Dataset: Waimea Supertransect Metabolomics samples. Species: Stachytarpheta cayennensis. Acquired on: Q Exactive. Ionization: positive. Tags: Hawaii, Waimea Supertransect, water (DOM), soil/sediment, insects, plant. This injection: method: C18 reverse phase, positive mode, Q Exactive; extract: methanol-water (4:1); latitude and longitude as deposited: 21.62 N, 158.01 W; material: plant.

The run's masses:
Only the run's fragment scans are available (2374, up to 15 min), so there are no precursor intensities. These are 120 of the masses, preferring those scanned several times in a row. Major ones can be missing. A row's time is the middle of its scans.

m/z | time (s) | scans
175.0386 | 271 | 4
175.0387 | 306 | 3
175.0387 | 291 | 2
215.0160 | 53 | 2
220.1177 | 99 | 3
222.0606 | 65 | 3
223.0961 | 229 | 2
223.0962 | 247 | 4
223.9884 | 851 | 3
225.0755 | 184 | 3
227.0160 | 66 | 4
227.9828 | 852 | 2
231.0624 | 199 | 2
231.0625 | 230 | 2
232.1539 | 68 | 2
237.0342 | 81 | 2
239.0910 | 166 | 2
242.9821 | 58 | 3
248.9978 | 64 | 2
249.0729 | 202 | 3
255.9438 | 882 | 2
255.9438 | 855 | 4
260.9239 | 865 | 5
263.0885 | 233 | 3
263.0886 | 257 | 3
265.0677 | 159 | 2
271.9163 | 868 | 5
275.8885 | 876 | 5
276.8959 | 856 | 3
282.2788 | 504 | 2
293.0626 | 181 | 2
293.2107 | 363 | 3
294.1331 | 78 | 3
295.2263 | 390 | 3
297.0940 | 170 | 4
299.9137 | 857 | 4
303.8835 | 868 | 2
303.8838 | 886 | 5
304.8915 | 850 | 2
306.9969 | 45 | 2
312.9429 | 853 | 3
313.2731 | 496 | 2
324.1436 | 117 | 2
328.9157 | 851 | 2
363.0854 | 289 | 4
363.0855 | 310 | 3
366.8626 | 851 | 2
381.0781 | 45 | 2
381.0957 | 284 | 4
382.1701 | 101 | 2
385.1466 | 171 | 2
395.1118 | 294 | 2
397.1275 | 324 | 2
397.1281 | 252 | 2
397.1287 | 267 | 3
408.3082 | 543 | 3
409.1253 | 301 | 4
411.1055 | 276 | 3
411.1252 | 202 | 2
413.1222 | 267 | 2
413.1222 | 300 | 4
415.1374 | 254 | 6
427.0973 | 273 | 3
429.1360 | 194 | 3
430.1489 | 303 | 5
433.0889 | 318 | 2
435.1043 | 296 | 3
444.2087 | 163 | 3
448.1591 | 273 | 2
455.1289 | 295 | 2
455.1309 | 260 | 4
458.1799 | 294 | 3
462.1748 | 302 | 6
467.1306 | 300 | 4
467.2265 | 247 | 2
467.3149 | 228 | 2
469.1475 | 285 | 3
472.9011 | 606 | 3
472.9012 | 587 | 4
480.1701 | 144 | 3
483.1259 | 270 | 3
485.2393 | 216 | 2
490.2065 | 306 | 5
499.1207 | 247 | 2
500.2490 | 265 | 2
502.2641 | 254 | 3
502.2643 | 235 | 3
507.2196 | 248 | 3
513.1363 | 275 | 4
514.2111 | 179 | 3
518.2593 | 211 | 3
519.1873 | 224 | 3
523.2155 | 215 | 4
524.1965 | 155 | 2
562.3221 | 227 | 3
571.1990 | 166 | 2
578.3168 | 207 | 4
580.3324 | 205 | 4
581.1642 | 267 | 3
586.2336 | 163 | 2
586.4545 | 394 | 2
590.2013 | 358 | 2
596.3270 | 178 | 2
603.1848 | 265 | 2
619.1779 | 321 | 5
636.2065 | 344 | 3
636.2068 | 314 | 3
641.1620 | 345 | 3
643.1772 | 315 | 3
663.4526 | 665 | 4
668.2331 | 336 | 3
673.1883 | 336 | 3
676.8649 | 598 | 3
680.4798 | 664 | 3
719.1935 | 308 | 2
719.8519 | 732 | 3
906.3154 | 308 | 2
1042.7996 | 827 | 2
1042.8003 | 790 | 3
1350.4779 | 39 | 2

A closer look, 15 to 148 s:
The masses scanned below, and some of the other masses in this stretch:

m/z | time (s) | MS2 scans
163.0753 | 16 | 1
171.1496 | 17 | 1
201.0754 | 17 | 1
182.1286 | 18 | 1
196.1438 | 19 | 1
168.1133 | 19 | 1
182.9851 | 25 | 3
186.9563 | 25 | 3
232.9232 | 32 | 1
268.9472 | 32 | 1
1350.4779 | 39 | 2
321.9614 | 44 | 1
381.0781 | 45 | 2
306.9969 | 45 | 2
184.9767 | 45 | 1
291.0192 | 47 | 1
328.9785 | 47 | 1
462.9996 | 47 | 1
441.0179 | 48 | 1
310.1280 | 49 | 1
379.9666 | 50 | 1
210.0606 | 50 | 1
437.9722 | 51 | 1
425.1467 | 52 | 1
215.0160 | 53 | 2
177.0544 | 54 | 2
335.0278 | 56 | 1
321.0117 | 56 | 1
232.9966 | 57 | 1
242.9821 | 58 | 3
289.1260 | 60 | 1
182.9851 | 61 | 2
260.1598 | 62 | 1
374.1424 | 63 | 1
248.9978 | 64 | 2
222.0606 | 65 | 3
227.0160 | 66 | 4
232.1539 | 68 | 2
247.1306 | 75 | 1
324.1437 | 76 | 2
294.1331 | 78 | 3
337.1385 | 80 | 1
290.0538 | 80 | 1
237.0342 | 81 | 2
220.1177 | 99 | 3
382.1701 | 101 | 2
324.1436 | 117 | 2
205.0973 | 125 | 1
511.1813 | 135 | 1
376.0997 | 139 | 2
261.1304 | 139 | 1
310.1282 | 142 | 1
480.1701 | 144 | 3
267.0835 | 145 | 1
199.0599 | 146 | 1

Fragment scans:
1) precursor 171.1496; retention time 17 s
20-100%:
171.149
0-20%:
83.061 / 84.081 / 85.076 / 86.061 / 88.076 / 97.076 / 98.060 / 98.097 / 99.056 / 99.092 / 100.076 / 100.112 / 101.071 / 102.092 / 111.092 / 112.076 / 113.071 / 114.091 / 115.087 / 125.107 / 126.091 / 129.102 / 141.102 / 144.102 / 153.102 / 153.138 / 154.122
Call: Likely formula C9H18N2O ([M+H]+, ion C9H19N2O+). A better scan would help confirm this. Estimated probability 0.77.
Fragment ions:
  m/z 83.061 C4H7N2+
  m/z 84.081 C5H10N+
  m/z 85.076 C4H9N2+
  m/z 86.061 C4H8NO+
  m/z 88.076 C4H10NO+
  m/z 97.076 C5H9N2+
  m/z 98.060 C5H8NO+
  m/z 98.097 C6H12N+
  m/z 99.056 C4H7N2O+
  m/z 99.092 C5H11N2+
  m/z 100.076 C5H10NO+
  m/z 100.112 C6H14N+
  m/z 101.071 C4H9N2O+
  m/z 102.092 C5H12NO+
  m/z 111.092 C6H11N2+
  m/z 112.076 C6H10NO+
  m/z 113.071 C5H9N2O+
  m/z 114.091 C6H12NO+
  m/z 115.087 C5H11N2O+
  m/z 125.107 C7H13N2+
  m/z 126.091 C7H12NO+
  m/z 129.102 C6H13N2O+
  m/z 141.102 C7H13N2O+
  m/z 153.138 C9H17N2+
  m/z 154.122 C9H16NO+
  m/z 171.149 C9H19N2O+ precursor

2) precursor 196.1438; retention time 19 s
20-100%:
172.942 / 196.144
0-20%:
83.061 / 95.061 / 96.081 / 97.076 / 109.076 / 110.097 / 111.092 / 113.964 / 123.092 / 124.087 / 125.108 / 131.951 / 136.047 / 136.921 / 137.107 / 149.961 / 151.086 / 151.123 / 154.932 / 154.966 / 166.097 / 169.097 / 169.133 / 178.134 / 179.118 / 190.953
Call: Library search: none. No formula scored well. Mass differences fit NH3 to 179.118, H2O to 178.134, HCN to 169.133, CH3NO to 151.123. Low-mass fragments fit 166.097 C8H12N3O+, 151.123 C9H15N2+, 151.086 C8H11N2O+, 137.107 C8H13N2+, 125.108 C7H13N2+, 124.087 C6H10N3+, 123.092 C7H11N2+, 111.092 C6H11N2+, 110.097 C7H12N+, 109.076 C6H9N2+, 97.076 C5H9N2+, 96.081 C6H10N+, 95.061 C5H7N2+, 83.061 C4H7N2+.

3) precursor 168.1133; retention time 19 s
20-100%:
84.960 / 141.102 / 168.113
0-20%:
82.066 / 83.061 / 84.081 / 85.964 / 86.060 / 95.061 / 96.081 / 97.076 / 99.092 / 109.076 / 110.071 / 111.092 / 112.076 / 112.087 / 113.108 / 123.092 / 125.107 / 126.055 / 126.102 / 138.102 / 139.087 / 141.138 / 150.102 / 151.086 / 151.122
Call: Tentative composition C8H14N3O+. Estimated probability 0.80.
Fragment ions:
  m/z 82.066 C5H8N+
  m/z 83.061 C4H7N2+
  m/z 84.081 C5H10N+
  m/z 86.060 C4H8NO+
  m/z 95.061 C5H7N2+
  m/z 96.081 C6H10N+
  m/z 97.076 C5H9N2+
  m/z 99.092 C5H11N2+
  m/z 109.076 C6H9N2+
  m/z 110.071 C5H8N3+
  m/z 111.092 C6H11N2+
  m/z 112.076 C6H10NO+
  m/z 112.087 C5H10N3+
  m/z 113.108 C6H13N2+
  m/z 123.092 C7H11N2+
  m/z 125.107 C7H13N2+
  m/z 126.102 C6H12N3+
  m/z 138.102 C7H12N3+
  m/z 139.087 C7H11N2O+
  m/z 141.102 C7H13N2O+
  m/z 150.102 C8H12N3+
  m/z 151.086 C8H11N2O+
  m/z 168.113 C8H14N3O+ precursor

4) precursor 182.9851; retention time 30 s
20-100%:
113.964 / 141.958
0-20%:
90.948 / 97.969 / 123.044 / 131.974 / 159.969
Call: Reads as inorganic or metal-containing ion. Estimated probability 0.80.

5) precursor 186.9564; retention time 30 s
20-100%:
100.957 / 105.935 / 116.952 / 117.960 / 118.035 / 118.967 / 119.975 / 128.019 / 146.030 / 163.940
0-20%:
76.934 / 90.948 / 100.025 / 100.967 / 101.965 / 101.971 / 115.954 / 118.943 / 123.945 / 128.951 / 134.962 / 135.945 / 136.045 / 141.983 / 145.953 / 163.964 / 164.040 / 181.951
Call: Reads as inorganic or metal-containing ion. Estimated probability 0.80.

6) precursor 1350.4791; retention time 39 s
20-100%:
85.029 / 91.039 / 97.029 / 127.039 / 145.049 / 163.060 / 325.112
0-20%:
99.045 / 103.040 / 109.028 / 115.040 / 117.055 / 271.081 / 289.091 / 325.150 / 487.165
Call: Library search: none. No formula scored well. Low-mass fragments fit 127.039 C6H7O3+, 109.028 C6H5O2+, 97.029 C5H5O2+, 91.039 C3H7O3+, 85.029 C4H5O2+.

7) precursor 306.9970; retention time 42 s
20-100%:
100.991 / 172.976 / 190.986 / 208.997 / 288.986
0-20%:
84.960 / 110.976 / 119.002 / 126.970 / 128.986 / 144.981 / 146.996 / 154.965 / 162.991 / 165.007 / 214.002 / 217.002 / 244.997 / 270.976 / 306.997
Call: Reads as calcium adduct ion (CaC8H11O10+). Estimated probability 0.92.

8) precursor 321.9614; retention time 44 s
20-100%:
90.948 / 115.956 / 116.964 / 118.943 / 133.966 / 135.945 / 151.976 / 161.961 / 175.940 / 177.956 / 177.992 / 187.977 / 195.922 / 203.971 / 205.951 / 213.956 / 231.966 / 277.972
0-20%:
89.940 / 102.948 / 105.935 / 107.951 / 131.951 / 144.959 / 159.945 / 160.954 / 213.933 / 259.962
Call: Reads as inorganic or metal-containing ion. Estimated probability 0.80.

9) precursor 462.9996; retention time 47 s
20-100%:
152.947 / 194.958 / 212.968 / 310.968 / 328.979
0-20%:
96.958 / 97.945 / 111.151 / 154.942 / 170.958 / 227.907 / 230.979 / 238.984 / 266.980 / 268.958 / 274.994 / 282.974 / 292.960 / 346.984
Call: Reads as inorganic or metal-containing ion. Estimated probability 0.80.

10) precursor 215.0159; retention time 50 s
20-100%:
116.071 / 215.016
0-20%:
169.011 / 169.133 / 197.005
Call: Composition C6H8NaO7+; not identified further.

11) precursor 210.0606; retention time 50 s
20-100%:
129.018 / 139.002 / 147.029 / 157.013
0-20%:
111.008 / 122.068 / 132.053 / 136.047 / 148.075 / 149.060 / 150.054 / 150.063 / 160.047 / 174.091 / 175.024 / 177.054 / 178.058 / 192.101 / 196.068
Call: [M+NH4]+ of C6H8O7, probably Citric acid, O=C(O)CC(O)(CC(=O)O)C(=O)O. Estimated probability 0.90.
Chance of each structure for C6H8O7 [M+NH4]+:
  Citric acid, O=C(O)CC(O)(CC(=O)O)C(=O)O, p=0.90
  none of these, p=0.10
Fragment ions:
  m/z 111.008 C5H3O3+
  m/z 129.018 C5H5O4+
  m/z 147.029 C5H7O5+
  m/z 157.013 C6H5O5+
  m/z 175.024 C6H7O6+

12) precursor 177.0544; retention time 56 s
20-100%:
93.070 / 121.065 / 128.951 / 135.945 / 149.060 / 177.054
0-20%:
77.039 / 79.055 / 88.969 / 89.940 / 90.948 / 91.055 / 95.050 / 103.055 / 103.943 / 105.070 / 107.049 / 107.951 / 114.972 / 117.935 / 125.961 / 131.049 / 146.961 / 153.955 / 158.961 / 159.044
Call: Tentative composition C10H9O3+. Estimated probability 0.72.
Fragment ions:
  m/z 91.055 C7H7+
  m/z 93.070 C7H9+
  m/z 95.050 C6H7O+
  m/z 103.055 C8H7+
  m/z 105.070 C8H9+
  m/z 107.049 C7H7O+
  m/z 121.065 C8H9O+
  m/z 131.049 C9H7O+
  m/z 149.060 C9H9O2+
  m/z 159.044 C10H7O2+
  m/z 177.054 C10H9O3+ precursor

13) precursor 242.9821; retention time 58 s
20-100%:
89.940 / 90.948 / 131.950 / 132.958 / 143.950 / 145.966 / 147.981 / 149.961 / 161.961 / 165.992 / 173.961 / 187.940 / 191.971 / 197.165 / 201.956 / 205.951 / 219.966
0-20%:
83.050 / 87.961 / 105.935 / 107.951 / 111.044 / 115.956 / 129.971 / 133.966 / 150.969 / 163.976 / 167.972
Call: Reads as inorganic or metal-containing ion. Estimated probability 0.80.

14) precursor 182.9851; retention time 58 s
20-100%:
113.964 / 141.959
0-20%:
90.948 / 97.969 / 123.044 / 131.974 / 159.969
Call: Reads as inorganic or metal-containing ion. Estimated probability 0.80.

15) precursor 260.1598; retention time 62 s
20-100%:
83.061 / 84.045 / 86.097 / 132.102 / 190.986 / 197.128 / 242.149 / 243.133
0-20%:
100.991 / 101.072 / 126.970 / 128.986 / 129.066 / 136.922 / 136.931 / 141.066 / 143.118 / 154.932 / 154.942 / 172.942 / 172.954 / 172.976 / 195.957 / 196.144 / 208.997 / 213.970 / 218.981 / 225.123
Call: Likely formula C11H21N3O4 ([M+H]+, ion C11H22N3O4+). Estimated probability 0.95.
Chance of each structure for C11H21N3O4 [M+H]+:
  Gln-Ile, CCC(C)C(NC(=O)C(N)CCC(N)=O)C(=O)O, p=0.10
  Gln-Leu, CC(C)CC(NC(=O)C(N)CCC(N)=O)C(=O)O, p=0.06
  none of these, p=0.84
Fragment ions:
  m/z 83.061 C4H7N2+
  m/z 84.045 C4H6NO+
  m/z 86.097 C5H12N+
  m/z 129.066 C5H9N2O2+
  m/z 132.102 C6H14NO2+
  m/z 141.066 C6H9N2O2+
  m/z 143.118 C7H15N2O+
  m/z 196.144 C10H18N3O+
  m/z 197.128 C10H17N2O2+
  m/z 225.123 C11H17N2O3+
  m/z 242.149 C11H20N3O3+
  m/z 243.133 C11H19N2O4+

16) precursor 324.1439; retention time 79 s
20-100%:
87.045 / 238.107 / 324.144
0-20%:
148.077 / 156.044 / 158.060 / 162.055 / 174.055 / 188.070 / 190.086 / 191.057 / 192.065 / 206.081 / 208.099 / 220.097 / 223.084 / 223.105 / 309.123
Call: Tentative composition C16H22NO6+. Estimated probability 0.82.
Fragment ions:
  m/z 87.045 C4H7O2+
  m/z 158.060 C10H8NO+
  m/z 174.055 C10H8NO2+
  m/z 188.070 C11H10NO2+
  m/z 190.086 C11H12NO2+
  m/z 206.081 C11H12NO3+
  m/z 223.084 C11H13NO4+•
  m/z 238.107 C12H16NO4+
  m/z 324.144 C16H22NO6+ precursor

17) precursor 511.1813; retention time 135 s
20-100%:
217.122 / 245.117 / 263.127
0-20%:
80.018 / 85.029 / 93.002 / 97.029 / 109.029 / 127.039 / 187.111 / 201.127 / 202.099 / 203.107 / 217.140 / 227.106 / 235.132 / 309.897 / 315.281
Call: Likely formula C24H30O12 ([M+H]+, ion C24H31O12+). Estimated probability 0.81.
Fragment ions:
  m/z 85.029 C4H5O2+
  m/z 97.029 C5H5O2+
  m/z 109.029 C6H5O2+
  m/z 127.039 C6H7O3+
  m/z 201.127 C14H17O+
  m/z 203.107 C13H15O2+
  m/z 217.122 C14H17O2+
  m/z 235.132 C14H19O3+
  m/z 245.117 C15H17O3+
  m/z 263.127 C15H19O4+

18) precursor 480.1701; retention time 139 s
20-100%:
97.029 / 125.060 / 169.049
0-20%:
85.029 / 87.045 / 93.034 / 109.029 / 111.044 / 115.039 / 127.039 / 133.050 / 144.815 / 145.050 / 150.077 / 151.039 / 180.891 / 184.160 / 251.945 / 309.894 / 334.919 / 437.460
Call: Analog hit: Primeverin | COC(=O)c1ccc(OC)cc1OC1OC(COC2OCC(O)C(O)C2O)C(O)C(O)C1O | [M+NH4]+ | delta -14.0157 | -CH2. 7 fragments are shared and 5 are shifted. Ion C19H30NO13+, neutral C19H26O13. The scaffold is a hypothesis.
Fragment ions:
  m/z 85.029 C4H5O2+
  m/z 87.045 C4H7O2+
  m/z 93.034 C6H5O+
  m/z 97.029 C5H5O2+
  m/z 109.029 C6H5O2+
  m/z 111.044 C6H7O2+
  m/z 115.039 C5H7O3+
  m/z 125.060 C7H9O2+
  m/z 127.039 C6H7O3+
  m/z 133.050 C5H9O4+
  m/z 145.050 C6H9O4+
  m/z 151.039 C8H7O3+
  m/z 169.049 C8H9O4+

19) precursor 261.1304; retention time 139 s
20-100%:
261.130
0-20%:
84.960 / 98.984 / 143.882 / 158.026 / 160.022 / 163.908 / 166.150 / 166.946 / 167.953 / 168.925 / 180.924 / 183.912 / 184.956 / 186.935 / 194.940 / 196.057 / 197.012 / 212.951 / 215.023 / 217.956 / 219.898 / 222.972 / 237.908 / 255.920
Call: Reads as inorganic or metal-containing ion. Estimated probability 0.80.

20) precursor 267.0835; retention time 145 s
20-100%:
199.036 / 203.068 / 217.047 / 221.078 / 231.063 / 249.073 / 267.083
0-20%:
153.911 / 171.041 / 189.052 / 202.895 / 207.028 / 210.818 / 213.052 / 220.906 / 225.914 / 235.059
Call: Composition C11H16NaO6+; not identified further. This ion alone may not settle the call. Estimated probability 0.96.
Fragment ions:
  m/z 189.052 C9H10NaO3+
  m/z 203.068 C10H12NaO3+
  m/z 221.078 C10H14NaO4+
  m/z 249.073 C11H14NaO5+
  m/z 267.083 C11H16NaO6+ precursor

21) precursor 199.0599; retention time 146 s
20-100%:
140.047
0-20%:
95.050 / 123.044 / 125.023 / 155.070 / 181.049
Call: Putatively Syringic acid (C9H10O5, [M+H]+): COc1cc(C(=O)O)cc(OC)c1O.
Fragment ions:
  m/z 95.050 C6H7O+
  m/z 123.044 C7H7O2+
  m/z 125.023 C6H5O3+
  m/z 140.047 C7H8O3+•
  m/z 155.070 C8H11O3+
  m/z 181.049 C9H9O4+

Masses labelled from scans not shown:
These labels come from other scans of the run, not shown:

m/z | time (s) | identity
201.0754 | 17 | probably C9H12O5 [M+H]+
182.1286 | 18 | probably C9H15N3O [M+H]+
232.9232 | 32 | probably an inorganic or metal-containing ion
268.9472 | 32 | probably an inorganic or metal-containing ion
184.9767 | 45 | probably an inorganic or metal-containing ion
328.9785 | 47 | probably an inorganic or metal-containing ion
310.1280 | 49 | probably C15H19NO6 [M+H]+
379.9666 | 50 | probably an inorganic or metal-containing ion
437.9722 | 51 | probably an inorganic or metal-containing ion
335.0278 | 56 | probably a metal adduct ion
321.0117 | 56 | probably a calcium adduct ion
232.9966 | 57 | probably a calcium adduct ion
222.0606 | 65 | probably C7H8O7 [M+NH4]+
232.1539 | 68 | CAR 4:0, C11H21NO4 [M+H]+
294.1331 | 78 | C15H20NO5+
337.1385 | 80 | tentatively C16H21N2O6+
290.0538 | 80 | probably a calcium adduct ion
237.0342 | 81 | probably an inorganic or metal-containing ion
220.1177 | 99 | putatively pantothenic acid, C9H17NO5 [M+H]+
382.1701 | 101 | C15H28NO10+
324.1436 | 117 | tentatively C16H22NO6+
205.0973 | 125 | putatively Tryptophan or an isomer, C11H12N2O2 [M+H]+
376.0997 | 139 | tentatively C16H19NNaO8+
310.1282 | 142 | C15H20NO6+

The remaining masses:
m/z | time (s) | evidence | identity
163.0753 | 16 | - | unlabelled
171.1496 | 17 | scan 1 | probably C9H18N2O [M+H]+
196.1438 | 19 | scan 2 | unlabelled
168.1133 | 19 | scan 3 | tentatively C8H14N3O+
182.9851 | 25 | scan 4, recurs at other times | probably an inorganic or metal-containing ion (perhaps background, or a peak's tail)
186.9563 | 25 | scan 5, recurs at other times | probably an inorganic or metal-containing ion (perhaps background, or a peak's tail)
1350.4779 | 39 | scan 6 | unlabelled
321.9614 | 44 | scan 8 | probably an inorganic or metal-containing ion
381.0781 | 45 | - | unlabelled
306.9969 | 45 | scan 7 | probably a calcium adduct ion
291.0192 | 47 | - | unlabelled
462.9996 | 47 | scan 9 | probably an inorganic or metal-containing ion
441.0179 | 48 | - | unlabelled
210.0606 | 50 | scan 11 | likely Citric acid, C6H8O7 [M+NH4]+
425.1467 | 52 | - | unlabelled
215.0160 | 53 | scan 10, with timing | probably [M+Na]+ of the molecule that gives 210.0606 (likely Citric acid)
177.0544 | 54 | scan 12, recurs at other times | tentatively C10H9O3+ (perhaps background, or a peak's tail)
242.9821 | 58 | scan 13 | probably an inorganic or metal-containing ion
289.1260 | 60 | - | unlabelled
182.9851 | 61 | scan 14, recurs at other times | probably an inorganic or metal-containing ion (perhaps background, or a peak's tail)
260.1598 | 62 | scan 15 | probably C11H21N3O4 [M+H]+
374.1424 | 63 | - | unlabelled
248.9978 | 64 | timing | probably [M+2Na-H]+ of the molecule that gives 222.0606 (C7H8O7)
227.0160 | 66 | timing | probably [M+Na]+ of the molecule that gives 222.0606 (C7H8O7)
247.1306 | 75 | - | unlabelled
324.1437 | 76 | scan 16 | tentatively C16H22NO6+
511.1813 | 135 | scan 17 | probably C24H30O12 [M+H]+
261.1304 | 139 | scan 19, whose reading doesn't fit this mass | unlabelled
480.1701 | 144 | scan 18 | probably C19H26O13 [M+NH4]+
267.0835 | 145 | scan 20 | probably C11H16NaO6+
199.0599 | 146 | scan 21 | putatively Syringic acid, C9H10O5 [M+H]+

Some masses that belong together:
- At 50 s, 2 masses probably come from one molecule, likely Citric acid (C6H8O7): 210.0606 [M+NH4]+ and 215.0160 [M+Na]+.
- At 65 s, 3 masses probably come from one molecule, C7H8O7: 222.0606 [M+NH4]+, 227.0160 [M+Na]+ and 248.9978 [M+2Na-H]+.